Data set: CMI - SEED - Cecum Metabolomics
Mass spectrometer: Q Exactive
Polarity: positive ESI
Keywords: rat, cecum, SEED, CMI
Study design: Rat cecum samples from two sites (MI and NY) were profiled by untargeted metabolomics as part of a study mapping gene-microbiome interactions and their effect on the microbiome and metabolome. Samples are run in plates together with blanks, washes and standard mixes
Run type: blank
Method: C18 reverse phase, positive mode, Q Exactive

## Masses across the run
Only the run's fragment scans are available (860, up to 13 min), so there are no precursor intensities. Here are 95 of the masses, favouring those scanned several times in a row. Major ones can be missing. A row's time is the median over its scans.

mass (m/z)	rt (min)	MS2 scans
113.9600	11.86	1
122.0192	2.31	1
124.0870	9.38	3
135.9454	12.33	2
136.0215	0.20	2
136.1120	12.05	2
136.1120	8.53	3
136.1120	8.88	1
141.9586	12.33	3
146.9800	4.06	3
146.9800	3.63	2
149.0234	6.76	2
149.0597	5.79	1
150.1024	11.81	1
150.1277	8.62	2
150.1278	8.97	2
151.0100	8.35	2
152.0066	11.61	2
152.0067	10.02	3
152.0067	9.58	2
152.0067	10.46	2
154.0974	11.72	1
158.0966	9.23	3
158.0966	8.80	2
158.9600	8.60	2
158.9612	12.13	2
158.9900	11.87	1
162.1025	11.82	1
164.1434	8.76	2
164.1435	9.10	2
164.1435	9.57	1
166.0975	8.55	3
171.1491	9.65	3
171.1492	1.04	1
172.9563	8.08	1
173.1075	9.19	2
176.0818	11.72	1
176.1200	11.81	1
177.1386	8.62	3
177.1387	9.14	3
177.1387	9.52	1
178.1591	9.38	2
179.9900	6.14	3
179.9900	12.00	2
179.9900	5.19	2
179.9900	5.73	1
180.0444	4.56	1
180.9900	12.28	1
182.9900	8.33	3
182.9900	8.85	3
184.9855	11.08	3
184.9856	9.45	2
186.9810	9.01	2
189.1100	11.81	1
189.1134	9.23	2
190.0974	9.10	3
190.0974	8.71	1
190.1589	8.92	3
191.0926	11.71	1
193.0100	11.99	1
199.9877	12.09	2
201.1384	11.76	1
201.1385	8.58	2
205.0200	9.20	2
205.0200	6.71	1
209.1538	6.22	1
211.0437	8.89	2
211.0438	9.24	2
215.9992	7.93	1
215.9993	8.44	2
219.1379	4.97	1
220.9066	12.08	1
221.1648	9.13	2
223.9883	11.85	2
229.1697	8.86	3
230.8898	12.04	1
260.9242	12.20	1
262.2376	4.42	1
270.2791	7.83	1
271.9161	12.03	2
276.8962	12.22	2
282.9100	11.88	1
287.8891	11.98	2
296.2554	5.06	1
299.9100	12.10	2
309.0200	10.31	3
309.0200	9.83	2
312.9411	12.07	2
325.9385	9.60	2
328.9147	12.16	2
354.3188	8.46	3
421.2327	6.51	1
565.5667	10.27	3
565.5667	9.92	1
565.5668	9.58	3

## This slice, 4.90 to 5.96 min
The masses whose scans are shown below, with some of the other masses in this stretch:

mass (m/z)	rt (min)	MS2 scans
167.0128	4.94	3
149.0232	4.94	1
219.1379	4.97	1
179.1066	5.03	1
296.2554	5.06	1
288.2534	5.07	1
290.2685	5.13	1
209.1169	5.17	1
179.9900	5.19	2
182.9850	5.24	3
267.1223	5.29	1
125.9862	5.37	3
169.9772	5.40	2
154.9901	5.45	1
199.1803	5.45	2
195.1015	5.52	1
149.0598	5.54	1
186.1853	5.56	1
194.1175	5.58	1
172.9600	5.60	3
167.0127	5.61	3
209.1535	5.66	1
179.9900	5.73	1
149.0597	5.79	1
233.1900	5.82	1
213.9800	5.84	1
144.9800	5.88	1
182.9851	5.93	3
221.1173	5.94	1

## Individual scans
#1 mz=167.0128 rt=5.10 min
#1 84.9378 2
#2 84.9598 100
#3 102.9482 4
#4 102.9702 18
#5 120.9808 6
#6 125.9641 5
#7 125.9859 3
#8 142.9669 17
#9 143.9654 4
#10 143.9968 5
Reads as inorganic or metal-containing ion. (p = 0.80)

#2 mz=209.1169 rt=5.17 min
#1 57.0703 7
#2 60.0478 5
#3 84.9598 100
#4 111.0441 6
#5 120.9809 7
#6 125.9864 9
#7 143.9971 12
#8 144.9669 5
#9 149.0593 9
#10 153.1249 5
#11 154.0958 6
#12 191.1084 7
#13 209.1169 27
Ion formula C12H17O3+; adduct and structure open. A better scan would help confirm this. Some main peaks are unassigned, so the spectrum may be mixed.

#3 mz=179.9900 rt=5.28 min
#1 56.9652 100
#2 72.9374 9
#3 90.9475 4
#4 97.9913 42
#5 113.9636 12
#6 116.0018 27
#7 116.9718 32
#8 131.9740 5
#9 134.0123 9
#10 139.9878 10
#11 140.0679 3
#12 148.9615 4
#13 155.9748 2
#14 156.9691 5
Reads as inorganic or metal-containing ion. (p = 0.80)

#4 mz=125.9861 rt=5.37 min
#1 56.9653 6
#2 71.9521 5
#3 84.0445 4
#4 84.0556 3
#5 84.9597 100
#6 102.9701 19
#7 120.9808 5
Likely calcium adduct ion: CaC3H4NO2+. (p = 0.65)

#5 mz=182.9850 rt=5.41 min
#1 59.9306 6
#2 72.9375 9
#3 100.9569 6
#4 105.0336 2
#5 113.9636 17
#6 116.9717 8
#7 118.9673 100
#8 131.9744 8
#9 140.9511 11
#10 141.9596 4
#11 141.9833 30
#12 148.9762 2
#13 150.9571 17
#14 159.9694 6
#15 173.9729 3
Reads as inorganic or metal-containing ion. (p = 0.80)

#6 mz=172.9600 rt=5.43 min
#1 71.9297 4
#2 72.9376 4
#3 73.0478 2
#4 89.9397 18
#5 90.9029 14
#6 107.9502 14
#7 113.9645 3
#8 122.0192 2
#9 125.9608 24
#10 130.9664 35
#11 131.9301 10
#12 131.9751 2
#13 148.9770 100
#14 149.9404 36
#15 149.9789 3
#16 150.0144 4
Reads as inorganic or metal-containing ion. (p = 0.80)

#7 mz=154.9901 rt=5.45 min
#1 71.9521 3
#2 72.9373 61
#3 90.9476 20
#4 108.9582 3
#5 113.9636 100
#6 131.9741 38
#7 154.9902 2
Reads as inorganic or metal-containing ion. (p = 0.80)

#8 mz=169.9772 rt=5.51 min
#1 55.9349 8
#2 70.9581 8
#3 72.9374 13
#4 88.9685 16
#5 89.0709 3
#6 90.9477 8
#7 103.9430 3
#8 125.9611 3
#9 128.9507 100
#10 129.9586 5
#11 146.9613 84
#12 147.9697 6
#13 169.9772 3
Reads as inorganic or metal-containing ion. (p = 0.80)

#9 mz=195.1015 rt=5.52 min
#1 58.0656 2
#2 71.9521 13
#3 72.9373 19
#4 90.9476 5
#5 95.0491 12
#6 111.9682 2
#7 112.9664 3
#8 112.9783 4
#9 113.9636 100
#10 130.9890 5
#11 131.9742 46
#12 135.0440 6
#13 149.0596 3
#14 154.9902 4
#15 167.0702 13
C11H15O3+; most likely C11H14O3 as [M+H]+. No structure assigned. Some main peaks are unassigned, so the spectrum may be mixed.

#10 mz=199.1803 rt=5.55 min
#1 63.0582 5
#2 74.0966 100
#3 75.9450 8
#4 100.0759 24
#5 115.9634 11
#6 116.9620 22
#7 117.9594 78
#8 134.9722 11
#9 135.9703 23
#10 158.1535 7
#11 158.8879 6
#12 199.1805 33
C11H23N2O+; most likely C11H22N2O as [M+H]+. No structure assigned.

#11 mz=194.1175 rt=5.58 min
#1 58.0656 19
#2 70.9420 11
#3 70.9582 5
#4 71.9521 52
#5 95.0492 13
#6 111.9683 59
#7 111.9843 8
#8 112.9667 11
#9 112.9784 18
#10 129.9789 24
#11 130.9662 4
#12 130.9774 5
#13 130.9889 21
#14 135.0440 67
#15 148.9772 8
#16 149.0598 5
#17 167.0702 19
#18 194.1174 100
C11H16NO2+; most likely C11H16NO2 as [M]+. No structure assigned. Some main peaks are unassigned, so the spectrum may be mixed.

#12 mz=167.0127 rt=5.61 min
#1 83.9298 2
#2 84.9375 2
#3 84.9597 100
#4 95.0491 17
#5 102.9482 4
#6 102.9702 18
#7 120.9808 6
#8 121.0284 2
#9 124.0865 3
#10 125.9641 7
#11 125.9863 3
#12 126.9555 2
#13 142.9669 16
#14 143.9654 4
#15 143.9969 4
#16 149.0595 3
Reads as inorganic or metal-containing ion. (p = 0.80)

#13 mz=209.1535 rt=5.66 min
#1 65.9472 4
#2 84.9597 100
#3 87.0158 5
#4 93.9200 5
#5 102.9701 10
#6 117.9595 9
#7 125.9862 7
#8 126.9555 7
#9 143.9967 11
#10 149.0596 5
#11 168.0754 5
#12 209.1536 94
Ion formula probably C13H21O2+. The call may need more than this one scan. Some main peaks are unassigned, so the spectrum may be mixed.

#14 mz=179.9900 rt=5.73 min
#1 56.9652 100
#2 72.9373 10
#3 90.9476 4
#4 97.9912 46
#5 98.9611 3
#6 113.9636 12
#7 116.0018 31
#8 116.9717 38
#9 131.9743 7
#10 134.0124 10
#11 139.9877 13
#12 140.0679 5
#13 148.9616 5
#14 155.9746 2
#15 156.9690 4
Reads as inorganic or metal-containing ion. (p = 0.80)

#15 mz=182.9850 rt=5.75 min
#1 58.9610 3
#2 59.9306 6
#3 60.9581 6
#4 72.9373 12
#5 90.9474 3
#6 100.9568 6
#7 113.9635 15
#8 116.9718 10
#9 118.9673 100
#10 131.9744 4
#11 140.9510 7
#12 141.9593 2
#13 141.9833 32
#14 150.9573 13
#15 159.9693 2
Reads as inorganic or metal-containing ion. (p = 0.80)

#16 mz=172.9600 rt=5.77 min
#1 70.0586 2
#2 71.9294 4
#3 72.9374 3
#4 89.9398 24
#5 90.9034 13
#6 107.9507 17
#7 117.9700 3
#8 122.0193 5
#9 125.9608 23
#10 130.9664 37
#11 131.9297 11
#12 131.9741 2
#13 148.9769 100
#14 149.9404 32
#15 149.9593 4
Reads as inorganic or metal-containing ion. (p = 0.80)

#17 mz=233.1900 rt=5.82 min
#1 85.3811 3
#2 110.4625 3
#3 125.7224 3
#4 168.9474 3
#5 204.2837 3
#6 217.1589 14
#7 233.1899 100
Ion formula probably C16H25O+.

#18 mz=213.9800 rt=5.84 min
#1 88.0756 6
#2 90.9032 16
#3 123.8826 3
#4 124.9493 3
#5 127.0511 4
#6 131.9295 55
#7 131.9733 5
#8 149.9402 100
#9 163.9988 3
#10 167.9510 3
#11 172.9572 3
Reads as inorganic or metal-containing ion. (p = 0.80)

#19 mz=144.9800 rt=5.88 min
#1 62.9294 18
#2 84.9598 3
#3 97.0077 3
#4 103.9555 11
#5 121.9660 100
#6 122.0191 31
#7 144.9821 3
Reads as inorganic or metal-containing ion. (p = 0.80)

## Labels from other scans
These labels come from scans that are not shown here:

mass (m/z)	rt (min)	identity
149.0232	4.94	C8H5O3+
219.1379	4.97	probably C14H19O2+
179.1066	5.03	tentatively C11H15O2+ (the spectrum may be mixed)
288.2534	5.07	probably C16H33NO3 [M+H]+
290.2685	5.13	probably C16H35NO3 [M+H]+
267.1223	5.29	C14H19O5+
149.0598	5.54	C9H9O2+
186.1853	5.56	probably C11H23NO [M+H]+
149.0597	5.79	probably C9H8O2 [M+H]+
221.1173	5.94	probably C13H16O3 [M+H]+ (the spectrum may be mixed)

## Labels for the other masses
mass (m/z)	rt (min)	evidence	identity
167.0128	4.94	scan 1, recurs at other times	probably an inorganic or metal-containing ion (perhaps background, or a peak's tail)
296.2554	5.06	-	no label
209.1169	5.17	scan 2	probably C12H17O3+ (the spectrum may be mixed)
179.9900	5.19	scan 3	probably an inorganic or metal-containing ion
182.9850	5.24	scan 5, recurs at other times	probably an inorganic or metal-containing ion (perhaps background, or a peak's tail)
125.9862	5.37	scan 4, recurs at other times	probably a calcium adduct ion (perhaps background, or a peak's tail)
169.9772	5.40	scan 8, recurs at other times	probably an inorganic or metal-containing ion (perhaps background, or a peak's tail)
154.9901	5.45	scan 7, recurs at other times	probably an inorganic or metal-containing ion (perhaps background, or a peak's tail)
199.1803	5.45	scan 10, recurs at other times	probably C11H22N2O [M+H]+ (perhaps background, or a peak's tail)
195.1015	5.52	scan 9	probably C11H14O3 [M+H]+ (the spectrum may be mixed)
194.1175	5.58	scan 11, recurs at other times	probably C11H16NO2 [M]+ (the spectrum may be mixed) (perhaps background, or a peak's tail)
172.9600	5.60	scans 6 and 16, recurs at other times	probably an inorganic or metal-containing ion (perhaps background, or a peak's tail)
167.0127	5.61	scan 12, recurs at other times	probably an inorganic or metal-containing ion (perhaps background, or a peak's tail)
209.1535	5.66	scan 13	tentatively C13H21O2+ (the spectrum may be mixed)
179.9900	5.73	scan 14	probably an inorganic or metal-containing ion
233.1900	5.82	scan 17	tentatively C16H25O+
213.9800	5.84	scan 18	probably an inorganic or metal-containing ion
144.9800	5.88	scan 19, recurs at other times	probably an inorganic or metal-containing ion (perhaps background, or a peak's tail)
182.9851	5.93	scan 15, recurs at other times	probably an inorganic or metal-containing ion (perhaps background, or a peak's tail)